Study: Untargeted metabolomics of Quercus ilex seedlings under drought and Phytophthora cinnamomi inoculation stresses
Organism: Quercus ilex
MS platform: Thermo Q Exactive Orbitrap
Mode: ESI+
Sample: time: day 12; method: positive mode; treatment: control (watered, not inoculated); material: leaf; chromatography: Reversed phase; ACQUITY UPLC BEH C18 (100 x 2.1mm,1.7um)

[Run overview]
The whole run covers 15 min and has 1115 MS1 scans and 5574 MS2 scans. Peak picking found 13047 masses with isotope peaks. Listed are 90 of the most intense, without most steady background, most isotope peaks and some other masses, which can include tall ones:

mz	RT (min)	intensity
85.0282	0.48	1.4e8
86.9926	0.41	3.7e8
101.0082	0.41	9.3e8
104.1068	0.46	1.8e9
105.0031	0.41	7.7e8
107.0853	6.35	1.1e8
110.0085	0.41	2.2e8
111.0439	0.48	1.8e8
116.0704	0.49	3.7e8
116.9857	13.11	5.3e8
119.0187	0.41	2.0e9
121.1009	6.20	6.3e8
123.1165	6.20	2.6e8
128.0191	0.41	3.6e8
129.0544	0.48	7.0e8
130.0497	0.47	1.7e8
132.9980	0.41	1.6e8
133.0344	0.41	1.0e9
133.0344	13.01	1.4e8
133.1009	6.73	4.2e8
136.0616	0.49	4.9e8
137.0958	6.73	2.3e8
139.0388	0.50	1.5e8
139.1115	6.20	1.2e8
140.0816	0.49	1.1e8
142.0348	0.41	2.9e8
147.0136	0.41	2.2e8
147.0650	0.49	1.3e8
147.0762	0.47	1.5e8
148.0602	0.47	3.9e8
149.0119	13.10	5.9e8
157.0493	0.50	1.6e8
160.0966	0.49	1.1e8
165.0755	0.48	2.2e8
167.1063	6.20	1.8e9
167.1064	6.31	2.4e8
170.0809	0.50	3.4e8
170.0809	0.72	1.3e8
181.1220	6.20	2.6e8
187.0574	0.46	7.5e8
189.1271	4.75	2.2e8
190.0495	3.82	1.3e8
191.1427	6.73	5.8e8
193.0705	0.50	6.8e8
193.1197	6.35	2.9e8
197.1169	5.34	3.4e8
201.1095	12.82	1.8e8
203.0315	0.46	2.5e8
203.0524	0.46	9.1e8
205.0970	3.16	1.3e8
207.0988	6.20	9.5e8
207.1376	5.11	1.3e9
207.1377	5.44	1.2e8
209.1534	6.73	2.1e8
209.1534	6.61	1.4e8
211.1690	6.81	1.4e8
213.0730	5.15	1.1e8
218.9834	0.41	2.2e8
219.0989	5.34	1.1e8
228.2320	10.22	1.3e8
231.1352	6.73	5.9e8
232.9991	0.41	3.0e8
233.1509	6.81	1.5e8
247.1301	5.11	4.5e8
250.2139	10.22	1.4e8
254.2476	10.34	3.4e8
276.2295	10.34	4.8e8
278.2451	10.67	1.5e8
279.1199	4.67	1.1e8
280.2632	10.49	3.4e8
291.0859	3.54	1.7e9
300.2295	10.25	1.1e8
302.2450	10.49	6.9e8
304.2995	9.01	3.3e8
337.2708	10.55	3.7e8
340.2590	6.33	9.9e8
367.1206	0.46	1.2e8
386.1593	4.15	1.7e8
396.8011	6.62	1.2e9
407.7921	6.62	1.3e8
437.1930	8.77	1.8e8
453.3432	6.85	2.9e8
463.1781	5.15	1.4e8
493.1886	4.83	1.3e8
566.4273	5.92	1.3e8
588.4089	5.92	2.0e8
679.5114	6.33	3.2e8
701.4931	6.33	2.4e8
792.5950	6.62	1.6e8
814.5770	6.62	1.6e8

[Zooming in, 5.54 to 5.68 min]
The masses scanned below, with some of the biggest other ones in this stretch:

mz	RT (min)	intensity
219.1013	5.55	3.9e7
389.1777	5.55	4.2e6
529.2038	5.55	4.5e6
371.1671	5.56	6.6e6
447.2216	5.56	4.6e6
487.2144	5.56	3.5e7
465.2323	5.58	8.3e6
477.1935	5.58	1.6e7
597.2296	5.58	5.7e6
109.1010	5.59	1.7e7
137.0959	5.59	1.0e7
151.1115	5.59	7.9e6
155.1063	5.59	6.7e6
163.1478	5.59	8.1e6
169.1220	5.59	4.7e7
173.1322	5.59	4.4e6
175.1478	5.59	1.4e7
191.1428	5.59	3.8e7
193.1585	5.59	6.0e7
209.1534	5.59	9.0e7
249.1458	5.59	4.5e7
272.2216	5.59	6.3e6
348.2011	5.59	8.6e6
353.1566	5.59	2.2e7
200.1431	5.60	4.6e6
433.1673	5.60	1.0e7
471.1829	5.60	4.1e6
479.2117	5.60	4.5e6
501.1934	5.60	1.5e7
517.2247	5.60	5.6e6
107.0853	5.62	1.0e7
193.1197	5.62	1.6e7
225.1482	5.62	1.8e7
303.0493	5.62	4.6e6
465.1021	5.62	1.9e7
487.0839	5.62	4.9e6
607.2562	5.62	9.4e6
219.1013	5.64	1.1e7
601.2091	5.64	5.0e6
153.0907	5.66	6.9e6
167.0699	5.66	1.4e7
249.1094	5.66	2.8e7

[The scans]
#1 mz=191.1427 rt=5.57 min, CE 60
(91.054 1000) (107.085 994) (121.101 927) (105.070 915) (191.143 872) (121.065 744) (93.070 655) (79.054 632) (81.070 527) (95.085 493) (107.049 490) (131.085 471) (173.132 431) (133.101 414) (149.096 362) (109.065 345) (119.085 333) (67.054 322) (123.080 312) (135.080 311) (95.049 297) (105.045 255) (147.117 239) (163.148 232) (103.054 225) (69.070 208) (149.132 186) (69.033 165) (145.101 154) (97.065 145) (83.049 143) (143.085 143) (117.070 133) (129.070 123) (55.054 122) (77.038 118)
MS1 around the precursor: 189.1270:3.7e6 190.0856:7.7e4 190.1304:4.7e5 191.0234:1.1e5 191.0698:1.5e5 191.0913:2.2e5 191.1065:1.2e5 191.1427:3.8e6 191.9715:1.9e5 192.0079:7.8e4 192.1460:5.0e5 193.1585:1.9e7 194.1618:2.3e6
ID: Composition C13H19O+; not identified further.
Peak formulas, by exact mass: 55.054 C4H7+ (loss of C9H12O) | 67.054 C5H7+ (loss of C8H12O) | 69.033 C4H5O+ (loss of C9H14) | 69.070 C5H9+ (loss of C8H10O) | 77.038 C6H5+ (loss of C7H14O) | 79.054 C6H7+ (loss of C7H12O) | 81.070 C6H9+ (loss of C7H10O) | 83.049 C5H7O+ (loss of C8H12) | 91.054 C7H7+ (loss of C6H12O) | 93.070 C7H9+ (loss of C6H10O) | 95.049 C6H7O+ (loss of C7H12) | 95.085 C7H11+ (loss of C6H8O) | 97.065 C6H9O+ (loss of C7H10) | 103.054 C8H7+ (loss of C5H12O) | 105.070 C8H9+ (loss of C5H10O) | 107.049 C7H7O+ (loss of C6H12) | 107.085 C8H11+ (loss of C5H8O) | 109.065 C7H9O+ (loss of C6H10) | 117.070 C9H9+ (loss of C4H10O) | 119.085 C9H11+ (loss of C4H8O) | 121.065 C8H9O+ (loss of C5H10) | 121.101 C9H13+ (loss of C4H6O) | 123.080 C8H11O+ (loss of C5H8) | 129.070 C10H9+ | 131.085 C10H11+ (loss of C3H8O) | 133.101 C10H13+ (loss of C3H6O) | 135.080 C9H11O+ (loss of C4H8) | 143.085 C11H11+ | 145.101 C11H13+ (loss of C2H6O) | 147.117 C11H15+ (loss of C2H4O) | 149.096 C10H13O+ (loss of C3H6) | 149.132 C11H17+ (loss of C2H2O) | 163.148 C12H19+ (loss of CO) | 173.132 C13H17+ (loss of H2O) | 191.143 C13H19O+ (precursor)

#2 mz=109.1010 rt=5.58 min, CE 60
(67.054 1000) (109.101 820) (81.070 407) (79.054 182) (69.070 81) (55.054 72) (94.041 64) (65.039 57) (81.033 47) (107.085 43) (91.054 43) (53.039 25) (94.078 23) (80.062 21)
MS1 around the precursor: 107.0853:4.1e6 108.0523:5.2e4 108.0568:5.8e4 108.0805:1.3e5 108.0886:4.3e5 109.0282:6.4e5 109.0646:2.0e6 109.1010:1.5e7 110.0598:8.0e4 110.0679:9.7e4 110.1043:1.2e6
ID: Composition C8H13+; not identified further.
Peak formulas, by exact mass: 55.054 C4H7+ (loss of C4H6) | 65.039 C5H5+ (loss of C3H8) | 67.054 C5H7+ (loss of C3H6) | 69.070 C5H9+ (loss of C3H4) | 79.054 C6H7+ (loss of C2H6) | 81.070 C6H9+ (loss of C2H4) | 109.101 C8H13+ (precursor)

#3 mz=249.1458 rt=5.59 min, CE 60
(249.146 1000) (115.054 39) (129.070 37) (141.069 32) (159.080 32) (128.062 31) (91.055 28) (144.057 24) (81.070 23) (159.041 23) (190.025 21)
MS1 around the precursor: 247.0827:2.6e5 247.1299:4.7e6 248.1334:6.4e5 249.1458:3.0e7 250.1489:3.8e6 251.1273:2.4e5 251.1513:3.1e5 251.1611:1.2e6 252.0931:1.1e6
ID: Composition C13H22NaO3+; not identified further. Another ion of the same compound would help confirm this.

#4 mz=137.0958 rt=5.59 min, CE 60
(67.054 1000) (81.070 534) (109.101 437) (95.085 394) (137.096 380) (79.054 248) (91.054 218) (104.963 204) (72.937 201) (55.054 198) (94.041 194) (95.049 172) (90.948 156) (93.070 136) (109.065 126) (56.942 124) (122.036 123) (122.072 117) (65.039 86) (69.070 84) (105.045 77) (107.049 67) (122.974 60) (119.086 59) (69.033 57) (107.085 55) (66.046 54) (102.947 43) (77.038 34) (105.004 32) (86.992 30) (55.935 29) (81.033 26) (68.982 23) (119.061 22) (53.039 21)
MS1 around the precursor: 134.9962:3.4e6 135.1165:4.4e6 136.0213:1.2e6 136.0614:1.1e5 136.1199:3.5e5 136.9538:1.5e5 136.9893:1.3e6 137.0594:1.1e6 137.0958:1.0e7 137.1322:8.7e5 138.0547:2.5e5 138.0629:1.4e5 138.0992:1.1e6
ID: Composition C9H13O+; not identified further.
Peak formulas, by exact mass: 55.054 C4H7+ (loss of C5H6O) | 65.039 C5H5+ (loss of C4H8O) | 67.054 C5H7+ (loss of C4H6O) | 69.033 C4H5O+ (loss of C5H8) | 69.070 C5H9+ (loss of C4H4O) | 79.054 C6H7+ (loss of C3H6O) | 81.070 C6H9+ (loss of C3H4O) | 91.054 C7H7+ (loss of C2H6O) | 93.070 C7H9+ (loss of C2H4O) | 94.041 C6H6O+• | 95.049 C6H7O+ (loss of C3H6) | 95.085 C7H11+ (loss of C2H2O) | 107.049 C7H7O+ (loss of C2H6) | 107.085 C8H11+ (loss of CH2O) | 109.065 C7H9O+ (loss of C2H4) | 109.101 C8H13+ (loss of CO) | 119.086 C9H11+ (loss of H2O) | 122.072 C8H10O+• | 137.096 C9H13O+ (precursor)

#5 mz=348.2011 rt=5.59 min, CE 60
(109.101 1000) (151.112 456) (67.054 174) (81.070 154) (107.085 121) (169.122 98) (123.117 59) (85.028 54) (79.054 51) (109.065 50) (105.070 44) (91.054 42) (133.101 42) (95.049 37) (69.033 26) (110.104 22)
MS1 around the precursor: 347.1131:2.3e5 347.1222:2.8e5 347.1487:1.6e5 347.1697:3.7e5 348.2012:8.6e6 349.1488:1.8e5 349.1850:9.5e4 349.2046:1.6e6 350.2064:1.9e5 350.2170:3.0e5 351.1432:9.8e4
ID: Likely formula C16H26O7 ([M+NH4]+, ion C16H30NO7+).
Peak formulas, by exact mass: 67.054 C5H7+ | 79.054 C6H7+ | 81.070 C6H9+ | 85.028 C4H5O2+ | 91.054 C7H7+ | 105.070 C8H9+ | 107.085 C8H11+ | 109.065 C7H9O+ | 109.101 C8H13+ | 123.117 C9H15+ | 133.101 C10H13+ | 151.112 C10H15O+ (loss of C6H15NO6) | 169.122 C10H17O2+ (loss of C6H13NO5)

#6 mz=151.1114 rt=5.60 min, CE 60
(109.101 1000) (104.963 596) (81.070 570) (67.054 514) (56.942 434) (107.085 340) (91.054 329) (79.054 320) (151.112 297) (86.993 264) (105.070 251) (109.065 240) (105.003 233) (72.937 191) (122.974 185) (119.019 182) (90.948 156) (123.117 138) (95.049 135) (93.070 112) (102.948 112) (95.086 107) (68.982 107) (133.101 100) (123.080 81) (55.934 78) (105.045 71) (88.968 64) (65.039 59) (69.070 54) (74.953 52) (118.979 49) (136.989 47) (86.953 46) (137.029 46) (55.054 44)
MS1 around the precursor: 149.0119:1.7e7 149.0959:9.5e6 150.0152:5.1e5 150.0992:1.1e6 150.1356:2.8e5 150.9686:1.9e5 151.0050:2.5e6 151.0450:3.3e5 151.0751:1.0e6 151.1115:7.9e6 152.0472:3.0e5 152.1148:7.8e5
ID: Composition C10H15O+; not identified further.
Peak formulas, by exact mass: 55.054 C4H7+ (loss of C6H8O) | 65.039 C5H5+ (loss of C5H10O) | 67.054 C5H7+ (loss of C5H8O) | 69.070 C5H9+ (loss of C5H6O) | 79.054 C6H7+ (loss of C4H8O) | 81.070 C6H9+ (loss of C4H6O) | 91.054 C7H7+ (loss of C3H8O) | 93.070 C7H9+ (loss of C3H6O) | 95.049 C6H7O+ (loss of C4H8) | 95.086 C7H11+ (loss of C3H4O) | 105.070 C8H9+ (loss of C2H6O) | 107.085 C8H11+ (loss of C2H4O) | 109.065 C7H9O+ (loss of C3H6) | 109.101 C8H13+ (loss of C2H2O) | 123.080 C8H11O+ (loss of C2H4) | 123.117 C9H15+ (loss of CO) | 133.101 C10H13+ (loss of H2O) | 151.112 C10H15O+ (precursor)

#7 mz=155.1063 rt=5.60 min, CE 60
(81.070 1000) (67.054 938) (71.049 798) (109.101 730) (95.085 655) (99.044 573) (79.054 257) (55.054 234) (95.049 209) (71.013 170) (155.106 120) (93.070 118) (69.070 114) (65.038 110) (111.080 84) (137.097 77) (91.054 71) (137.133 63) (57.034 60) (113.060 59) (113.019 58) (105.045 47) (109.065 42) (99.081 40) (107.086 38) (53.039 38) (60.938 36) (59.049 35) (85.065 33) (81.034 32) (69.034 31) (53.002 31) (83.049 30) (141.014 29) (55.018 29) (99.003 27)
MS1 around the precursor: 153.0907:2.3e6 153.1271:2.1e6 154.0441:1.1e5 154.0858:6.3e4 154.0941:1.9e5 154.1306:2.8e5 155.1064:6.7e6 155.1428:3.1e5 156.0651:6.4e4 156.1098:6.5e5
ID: Likely formula C9H14O2 ([M+H]+, ion C9H15O2+).
Peak formulas, by exact mass: 55.054 C4H7+ (loss of C5H8O2) | 57.034 C3H5O+ (loss of C6H10O) | 65.038 C5H5+ (loss of C4H10O2) | 67.054 C5H7+ (loss of C4H8O2) | 69.070 C5H9+ (loss of C4H6O2) | 71.013 C3H3O2+ (loss of C6H12) | 71.049 C4H7O+ (loss of C5H8O) | 79.054 C6H7+ (loss of C3H8O2) | 81.070 C6H9+ (loss of C3H6O2) | 91.054 C7H7+ | 93.070 C7H9+ (loss of C2H6O2) | 95.049 C6H7O+ (loss of C3H8O) | 95.085 C7H11+ (loss of C2H4O2) | 99.044 C5H7O2+ (loss of C4H8) | 99.081 C6H11O+ (loss of C3H4O) | 109.065 C7H9O+ (loss of C2H6O) | 109.101 C8H13+ (loss of CH2O2) | 111.080 C7H11O+ (loss of C2H4O) | 113.060 C6H9O2+ (loss of C3H6) | 137.097 C9H13O+ (loss of H2O) | 155.106 C9H15O2+ (precursor)

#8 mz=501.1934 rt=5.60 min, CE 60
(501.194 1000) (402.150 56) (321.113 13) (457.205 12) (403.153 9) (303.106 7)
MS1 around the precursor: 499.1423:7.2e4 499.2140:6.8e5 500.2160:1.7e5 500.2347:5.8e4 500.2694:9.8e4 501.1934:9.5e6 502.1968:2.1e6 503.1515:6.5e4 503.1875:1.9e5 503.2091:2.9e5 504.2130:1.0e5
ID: Best ion formula, uncertain: C21H34NaO12+. Another ion of the same compound would help confirm this.
Peak formulas, by exact mass: 303.106 C11H20NaO8+ (loss of C10H14O4) | 457.205 C20H34NaO10+ (loss of CO2) | 501.194 C21H34NaO12+ (precursor)

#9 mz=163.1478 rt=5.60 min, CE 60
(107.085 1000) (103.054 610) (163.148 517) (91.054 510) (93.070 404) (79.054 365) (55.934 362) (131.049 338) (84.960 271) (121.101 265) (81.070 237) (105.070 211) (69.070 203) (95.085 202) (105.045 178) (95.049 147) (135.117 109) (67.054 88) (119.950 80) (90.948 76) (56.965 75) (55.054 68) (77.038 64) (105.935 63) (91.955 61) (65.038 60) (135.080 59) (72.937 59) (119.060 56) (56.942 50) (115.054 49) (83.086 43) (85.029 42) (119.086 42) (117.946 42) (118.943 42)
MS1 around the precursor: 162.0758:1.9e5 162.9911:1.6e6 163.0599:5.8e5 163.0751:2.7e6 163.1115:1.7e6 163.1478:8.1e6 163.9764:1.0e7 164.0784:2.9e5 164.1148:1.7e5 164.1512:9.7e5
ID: Comes out with scan 1, which has this ion among its fragments, so it may be a piece broken off in the ion source. Without that clue: Best ion formula, uncertain: C12H19+.
Peak formulas, by exact mass: 55.054 C4H7+ (loss of C8H12) | 65.038 C5H5+ (loss of C7H14) | 67.054 C5H7+ (loss of C7H12) | 69.070 C5H9+ (loss of C7H10) | 77.038 C6H5+ (loss of C6H14) | 79.054 C6H7+ (loss of C6H12) | 81.070 C6H9+ (loss of C6H10) | 83.086 C6H11+ (loss of C6H8) | 91.054 C7H7+ (loss of C5H12) | 93.070 C7H9+ (loss of C5H10) | 95.085 C7H11+ (loss of C5H8) | 105.070 C8H9+ (loss of C4H10) | 107.085 C8H11+ (loss of C4H8) | 119.086 C9H11+ (loss of C3H8) | 121.101 C9H13+ (loss of C3H6) | 135.117 C10H15+ (loss of C2H4) | 163.148 C12H19+ (precursor)

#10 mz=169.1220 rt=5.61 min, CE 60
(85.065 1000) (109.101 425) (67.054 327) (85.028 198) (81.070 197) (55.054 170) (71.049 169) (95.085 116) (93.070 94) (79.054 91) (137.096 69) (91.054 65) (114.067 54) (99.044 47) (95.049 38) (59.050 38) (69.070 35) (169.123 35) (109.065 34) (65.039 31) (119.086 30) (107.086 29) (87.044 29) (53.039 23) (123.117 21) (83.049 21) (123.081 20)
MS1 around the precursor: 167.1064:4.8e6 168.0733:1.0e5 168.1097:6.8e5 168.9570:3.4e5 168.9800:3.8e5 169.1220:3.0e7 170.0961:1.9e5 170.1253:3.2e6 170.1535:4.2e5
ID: Composition C10H17O2+; not identified further.
Peak formulas, by exact mass: 55.054 C4H7+ (loss of C6H10O2) | 67.054 C5H7+ (loss of C5H10O2) | 71.049 C4H7O+ (loss of C6H10O) | 79.054 C6H7+ (loss of C4H10O2) | 81.070 C6H9+ (loss of C4H8O2) | 85.028 C4H5O2+ (loss of C6H12) | 85.065 C5H9O+ (loss of C5H8O) | 91.054 C7H7+ | 93.070 C7H9+ (loss of C3H8O2) | 95.085 C7H11+ (loss of C3H6O2) | 99.044 C5H7O2+ (loss of C5H10) | 109.101 C8H13+ (loss of C2H4O2) | 137.096 C9H13O+ (loss of CH4O) | 169.123 C10H17O2+ (precursor)

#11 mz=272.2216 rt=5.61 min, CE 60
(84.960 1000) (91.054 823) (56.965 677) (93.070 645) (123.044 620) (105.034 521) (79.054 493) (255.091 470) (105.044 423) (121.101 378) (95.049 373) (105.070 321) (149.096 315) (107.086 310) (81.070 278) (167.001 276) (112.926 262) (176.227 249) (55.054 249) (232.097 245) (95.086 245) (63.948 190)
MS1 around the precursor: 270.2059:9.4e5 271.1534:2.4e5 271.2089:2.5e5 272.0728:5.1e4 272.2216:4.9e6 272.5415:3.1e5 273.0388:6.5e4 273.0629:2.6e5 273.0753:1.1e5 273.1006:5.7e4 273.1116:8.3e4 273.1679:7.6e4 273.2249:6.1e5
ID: Likely formula C15H26O3 ([M+NH4]+, ion C15H30NO3+).
Peak formulas, by exact mass: 55.054 C4H7+ | 79.054 C6H7+ | 81.070 C6H9+ (loss of C9H21NO3) | 91.054 C7H7+ | 93.070 C7H9+ | 95.049 C6H7O+ | 95.086 C7H11+ (loss of C8H19NO3) | 105.034 C7H5O+ | 105.070 C8H9+ | 107.086 C8H11+ | 121.101 C9H13+ | 123.044 C7H7O2+ | 149.096 C10H13O+

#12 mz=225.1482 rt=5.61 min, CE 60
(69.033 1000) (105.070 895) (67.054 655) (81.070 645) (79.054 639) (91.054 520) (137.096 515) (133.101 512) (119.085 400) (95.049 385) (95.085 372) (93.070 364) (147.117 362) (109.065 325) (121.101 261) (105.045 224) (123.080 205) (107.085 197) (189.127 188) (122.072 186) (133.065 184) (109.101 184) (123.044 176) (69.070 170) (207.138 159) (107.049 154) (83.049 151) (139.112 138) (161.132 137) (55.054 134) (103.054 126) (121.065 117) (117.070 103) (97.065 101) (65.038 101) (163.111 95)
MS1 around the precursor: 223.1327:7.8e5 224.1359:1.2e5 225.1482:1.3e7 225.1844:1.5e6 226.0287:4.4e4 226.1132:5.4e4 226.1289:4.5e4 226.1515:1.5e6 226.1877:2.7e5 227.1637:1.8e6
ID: Likely formula C13H20O3 ([M+H]+, ion C13H21O3+).
Peak formulas, by exact mass: 55.054 C4H7+ (loss of C9H14O3) | 65.038 C5H5+ (loss of C8H16O3) | 67.054 C5H7+ (loss of C8H14O3) | 69.033 C4H5O+ (loss of C9H16O2) | 69.070 C5H9+ (loss of C8H12O3) | 79.054 C6H7+ (loss of C7H14O3) | 81.070 C6H9+ (loss of C7H12O3) | 83.049 C5H7O+ (loss of C8H14O2) | 91.054 C7H7+ (loss of C6H14O3) | 93.070 C7H9+ (loss of C6H12O3) | 95.049 C6H7O+ (loss of C7H14O2) | 95.085 C7H11+ (loss of C6H10O3) | 97.065 C6H9O+ (loss of C7H12O2) | 103.054 C8H7+ | 105.070 C8H9+ (loss of C5H12O3) | 107.049 C7H7O+ (loss of C6H14O2) | 107.085 C8H11+ (loss of C5H10O3) | 109.065 C7H9O+ (loss of C6H12O2) | 109.101 C8H13+ (loss of C5H8O3) | 117.070 C9H9+ | 119.085 C9H11+ (loss of C4H10O3) | 121.065 C8H9O+ (loss of C5H12O2) | 121.101 C9H13+ (loss of C4H8O3) | 122.072 C8H10O+• | 123.044 C7H7O2+ (loss of C6H14O) | 123.080 C8H11O+ (loss of C5H10O2) | 133.101 C10H13+ (loss of C3H8O3) | 137.096 C9H13O+ (loss of C4H8O2) | 139.112 C9H15O+ (loss of C4H6O2) | 147.117 C11H15+ (loss of C2H6O3) | 161.132 C12H17+ (loss of CH2O2 + H2O) | 163.111 C11H15O+ (loss of C2H6O2) | 189.127 C13H17O+ (loss of 2 H2O) | 207.138 C13H19O2+ (loss of H2O)

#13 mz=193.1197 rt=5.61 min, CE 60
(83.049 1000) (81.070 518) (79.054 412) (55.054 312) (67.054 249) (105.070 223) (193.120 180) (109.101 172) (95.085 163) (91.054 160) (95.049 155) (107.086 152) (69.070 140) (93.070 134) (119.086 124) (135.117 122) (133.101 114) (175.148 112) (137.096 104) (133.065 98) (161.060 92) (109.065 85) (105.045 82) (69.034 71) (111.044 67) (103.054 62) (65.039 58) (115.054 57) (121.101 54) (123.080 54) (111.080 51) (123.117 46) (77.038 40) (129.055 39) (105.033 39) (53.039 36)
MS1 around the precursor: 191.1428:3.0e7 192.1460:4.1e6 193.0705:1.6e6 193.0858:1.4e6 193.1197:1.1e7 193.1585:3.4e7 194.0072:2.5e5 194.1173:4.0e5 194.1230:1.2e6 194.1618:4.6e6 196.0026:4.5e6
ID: Composition C10H18NaO2+; not identified further. A better scan would help confirm this. The spectrum may be mixed.
Ranked candidates for C10H18O2 [M+Na]+: Sobrerol, CC1=CCC(C(C)(C)O)CC1O (37%) | 2-exo-hydroxy-1,8-cineole, CC1(C)OC2(C)CCC1CC2O (5%) | 1,7,7-trimethylbicyclo[2.2.1]heptane-2,3-diol, CC1(C)C2CCC1(C)C(O)C2O (3%) | 2-[(1S)-4-(hydroxymethyl)cyclohex-3-en-1-yl]propan-2-ol, CC(C)(O)C1CC=C(CO)CC1 (3%) | CC1(C)C2CC(O)C(C)(O)C1C2 (3%) | other (49%)
Peak formulas, by exact mass: 55.054 C4H7+ (loss of C6H11NaO2) | 65.039 C5H5+ | 67.054 C5H7+ (loss of C5H11NaO2) | 69.034 C4H5O+ (loss of C6H13NaO) | 69.070 C5H9+ (loss of C5H9NaO2) | 77.038 C6H5+ | 79.054 C6H7+ | 81.070 C6H9+ (loss of C4H9NaO2) | 83.049 C5H7O+ (loss of C5H11NaO) | 91.054 C7H7+ | 93.070 C7H9+ | 95.049 C6H7O+ | 95.085 C7H11+ (loss of C3H7NaO2) | 105.070 C8H9+ | 107.086 C8H11+ | 109.065 C7H9O+ | 109.101 C8H13+ (loss of C2H5NaO2) | 111.080 C7H11O+ (loss of C3H7NaO) | 119.086 C9H11+ | 121.101 C9H13+ | 123.080 C8H11O+ | 123.117 C9H15+ (loss of CH3NaO2) | 133.101 C10H13+ | 135.117 C10H15+ | 137.096 C9H13O+ | 193.120 C10H18NaO2+ (precursor)

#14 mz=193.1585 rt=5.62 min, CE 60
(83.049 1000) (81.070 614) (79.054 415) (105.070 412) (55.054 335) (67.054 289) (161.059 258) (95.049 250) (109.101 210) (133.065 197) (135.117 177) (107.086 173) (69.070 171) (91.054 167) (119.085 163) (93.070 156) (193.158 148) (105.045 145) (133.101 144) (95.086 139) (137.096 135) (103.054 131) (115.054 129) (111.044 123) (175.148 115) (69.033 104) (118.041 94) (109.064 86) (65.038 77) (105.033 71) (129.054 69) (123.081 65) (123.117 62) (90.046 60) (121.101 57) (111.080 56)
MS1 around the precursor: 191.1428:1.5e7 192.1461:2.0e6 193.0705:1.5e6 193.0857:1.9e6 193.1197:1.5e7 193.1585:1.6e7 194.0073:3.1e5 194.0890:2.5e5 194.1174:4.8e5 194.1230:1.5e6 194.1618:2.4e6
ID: Composition C13H21O+; not identified further.
Ranked candidates for C13H20O [M+H]+: pseudoionone, CC(=O)C=CC=C(C)CCC=C(C)C (17%) | Ionone, CC(=O)C=CC1C(C)=CCCC1(C)C (9%) | 8-methyl-5-propan-2-ylnona-3,6,8-trien-2-one, C=C(C)C=CC(C=CC(C)=O)C(C)C (3%) | other (71%)
Peak formulas, by exact mass: 55.054 C4H7+ (loss of C9H14O) | 65.038 C5H5+ (loss of C8H16O) | 67.054 C5H7+ (loss of C8H14O) | 69.033 C4H5O+ (loss of C9H16) | 69.070 C5H9+ (loss of C8H12O) | 79.054 C6H7+ (loss of C7H14O) | 81.070 C6H9+ (loss of C7H12O) | 83.049 C5H7O+ (loss of C8H14) | 91.054 C7H7+ (loss of C6H14O) | 93.070 C7H9+ (loss of C6H12O) | 95.049 C6H7O+ (loss of C7H14) | 95.086 C7H11+ (loss of C6H10O) | 103.054 C8H7+ | 105.070 C8H9+ (loss of C5H12O) | 107.086 C8H11+ (loss of C5H10O) | 109.064 C7H9O+ (loss of C6H12) | 109.101 C8H13+ (loss of C5H8O) | 111.080 C7H11O+ (loss of C6H10) | 119.085 C9H11+ (loss of C4H10O) | 121.101 C9H13+ (loss of C4H8O) | 123.081 C8H11O+ (loss of C5H10) | 123.117 C9H15+ (loss of C4H6O) | 133.101 C10H13+ (loss of C3H8O) | 135.117 C10H15+ (loss of C3H6O) | 137.096 C9H13O+ (loss of C4H8) | 175.148 C13H19+ (loss of H2O) | 193.158 C13H21O+ (precursor)

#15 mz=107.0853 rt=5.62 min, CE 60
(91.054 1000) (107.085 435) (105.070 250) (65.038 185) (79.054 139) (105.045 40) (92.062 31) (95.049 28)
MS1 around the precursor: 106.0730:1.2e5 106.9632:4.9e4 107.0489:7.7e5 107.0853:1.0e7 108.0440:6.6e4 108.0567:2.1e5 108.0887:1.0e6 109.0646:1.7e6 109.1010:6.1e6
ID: Composition C8H11+; not identified further.
Peak formulas, by exact mass: 65.038 C5H5+ (loss of C3H6) | 79.054 C6H7+ (loss of C2H4) | 91.054 C7H7+ (loss of CH4) | 107.085 C8H11+ (precursor)

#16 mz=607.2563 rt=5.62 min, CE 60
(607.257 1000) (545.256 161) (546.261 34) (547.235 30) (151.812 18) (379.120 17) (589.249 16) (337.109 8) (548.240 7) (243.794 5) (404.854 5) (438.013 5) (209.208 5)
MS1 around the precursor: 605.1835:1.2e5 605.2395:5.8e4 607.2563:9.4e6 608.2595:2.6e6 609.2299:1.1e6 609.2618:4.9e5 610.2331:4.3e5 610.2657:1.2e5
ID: Losses from the precursor: C2H4O2 to 547.235.

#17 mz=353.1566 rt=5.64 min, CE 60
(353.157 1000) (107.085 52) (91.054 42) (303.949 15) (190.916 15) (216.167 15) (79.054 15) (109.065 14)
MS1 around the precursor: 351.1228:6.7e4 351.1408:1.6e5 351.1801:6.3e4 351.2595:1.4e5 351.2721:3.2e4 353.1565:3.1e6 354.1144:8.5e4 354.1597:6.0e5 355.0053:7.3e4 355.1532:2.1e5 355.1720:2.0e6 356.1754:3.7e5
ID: Appears at about the same time as scan 5, and together they fit one molecule, C16H26O7, as [M+NH4]+ there and [M+Na]+ here. That would make the ion C16H26NaO7+.
Peak formulas, by exact mass: 79.054 C6H7+ | 91.054 C7H7+ | 107.085 C8H11+ | 109.065 C7H9O+ | 353.157 C16H26NaO7+ (precursor)

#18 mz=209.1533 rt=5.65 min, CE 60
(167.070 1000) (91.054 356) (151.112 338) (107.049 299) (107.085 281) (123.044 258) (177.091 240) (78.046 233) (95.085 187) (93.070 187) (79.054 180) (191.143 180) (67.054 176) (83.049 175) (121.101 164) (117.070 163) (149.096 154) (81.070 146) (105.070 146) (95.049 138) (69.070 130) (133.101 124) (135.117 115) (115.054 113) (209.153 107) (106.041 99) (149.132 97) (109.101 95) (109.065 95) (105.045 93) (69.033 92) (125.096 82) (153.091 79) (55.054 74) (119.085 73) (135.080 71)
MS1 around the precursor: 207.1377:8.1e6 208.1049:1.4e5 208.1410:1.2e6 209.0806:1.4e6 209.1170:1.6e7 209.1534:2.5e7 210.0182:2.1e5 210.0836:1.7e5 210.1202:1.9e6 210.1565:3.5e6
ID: Composition C13H21O2+; not identified further.
Ranked candidates for C13H20O2 [M+H]+: CC(=O)C=CC12OC1(C)CCCC2(C)C (19%) | hydroxy-beta-ionone, CC(=O)C=CC1=C(C)CC(O)CC1(C)C (5%) | other (76%)
Peak formulas, by exact mass: 55.054 C4H7+ (loss of C9H14O2) | 67.054 C5H7+ (loss of C8H14O2) | 69.033 C4H5O+ (loss of C9H16O) | 69.070 C5H9+ (loss of C8H12O2) | 78.046 C6H6+• | 79.054 C6H7+ (loss of C7H14O2) | 81.070 C6H9+ (loss of C7H12O2) | 83.049 C5H7O+ (loss of C8H14O) | 91.054 C7H7+ (loss of C6H14O2) | 93.070 C7H9+ (loss of C6H12O2) | 95.049 C6H7O+ (loss of C7H14O) | 95.085 C7H11+ (loss of C6H10O2) | 105.070 C8H9+ (loss of C5H12O2) | 107.049 C7H7O+ (loss of C6H14O) | 107.085 C8H11+ (loss of C5H10O2) | 109.065 C7H9O+ (loss of C6H12O) | 109.101 C8H13+ (loss of C5H8O2) | 119.085 C9H11+ (loss of C4H10O2) | 121.101 C9H13+ (loss of C4H8O2) | 123.044 C7H7O2+ (loss of C6H14) | 125.096 C8H13O+ (loss of C5H8O) | 133.101 C10H13+ (loss of C3H8O2) | 135.080 C9H11O+ (loss of C4H10O) | 135.117 C10H15+ (loss of C3H6O2) | 149.096 C10H13O+ (loss of C3H8O) | 149.132 C11H17+ (loss of C2H4O2) | 151.112 C10H15O+ (loss of C3H6O) | 153.091 C9H13O2+ (loss of C4H8) | 191.143 C13H19O+ (loss of H2O) | 209.153 C13H21O2+ (precursor)

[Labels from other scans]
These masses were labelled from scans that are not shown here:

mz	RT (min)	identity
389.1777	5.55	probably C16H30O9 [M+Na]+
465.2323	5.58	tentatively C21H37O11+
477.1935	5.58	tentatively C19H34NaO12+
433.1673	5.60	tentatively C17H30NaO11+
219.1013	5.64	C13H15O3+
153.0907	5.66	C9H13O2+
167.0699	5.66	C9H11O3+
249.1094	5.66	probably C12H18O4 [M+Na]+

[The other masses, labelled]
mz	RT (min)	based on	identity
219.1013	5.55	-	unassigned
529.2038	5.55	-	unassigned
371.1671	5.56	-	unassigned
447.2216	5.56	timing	probably [M+H-H2O]+ of the molecule that gives 465.2323 (tentatively C21H36O11)
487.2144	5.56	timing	probably [M+Na]+ of the molecule that gives 465.2323 (tentatively C21H36O11)
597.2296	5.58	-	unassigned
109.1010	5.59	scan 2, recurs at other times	C8H13+ (perhaps background, or a peak's tail)
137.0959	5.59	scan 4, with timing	probably [M+H-H2O]+ of the molecule that gives 155.1063 (C9H14O2)
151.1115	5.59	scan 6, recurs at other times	C10H15O+ (perhaps background, or a peak's tail)
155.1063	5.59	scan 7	probably C9H14O2 [M+H]+
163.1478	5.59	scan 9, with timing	C12H19+, probably an in-source fragment of the molecule that gives 191.1428 (C13H19O+)
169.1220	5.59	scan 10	C10H17O2+
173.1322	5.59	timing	probably an in-source fragment of the molecule that gives 191.1428 (C13H19O+)
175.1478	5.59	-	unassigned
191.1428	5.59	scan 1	C13H19O+
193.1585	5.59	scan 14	C13H21O+
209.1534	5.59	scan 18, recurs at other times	C13H21O2+ (perhaps background, or a peak's tail)
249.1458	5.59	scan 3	probably C13H22NaO3+
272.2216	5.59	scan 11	probably C15H26O3 [M+NH4]+
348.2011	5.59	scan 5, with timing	probably [M+NH4]+ of the molecule that gives 353.1566 (C16H26O7)
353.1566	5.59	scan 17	probably C16H26O7 [M+Na]+
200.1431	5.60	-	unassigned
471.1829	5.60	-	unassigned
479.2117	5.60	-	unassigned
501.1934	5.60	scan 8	tentatively C21H34NaO12+
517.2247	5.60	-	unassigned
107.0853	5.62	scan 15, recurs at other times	C8H11+ (perhaps background, or a peak's tail)
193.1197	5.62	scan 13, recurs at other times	probably C10H18NaO2+ (the spectrum may be mixed) (perhaps background, or a peak's tail)
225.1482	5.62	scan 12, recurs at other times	probably C13H20O3 [M+H]+ (perhaps background, or a peak's tail)
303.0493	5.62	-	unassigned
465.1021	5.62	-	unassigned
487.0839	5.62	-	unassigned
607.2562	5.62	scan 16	unassigned
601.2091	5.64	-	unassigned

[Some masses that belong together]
- At 5.58 min, 3 masses probably come from one molecule, C21H36O11: 465.2323 [M+H]+, 487.2144 [M+Na]+ and 447.2216 [M+H-H2O]+.
- At 5.59 min, 2 masses probably come from one molecule, C16H26O7: 353.1566 [M+Na]+ and 348.2011 [M+NH4]+.
- At 5.59 min, 2 masses probably come from one molecule, C9H14O2: 155.1063 [M+H]+ and 137.0959 [M+H-H2O]+.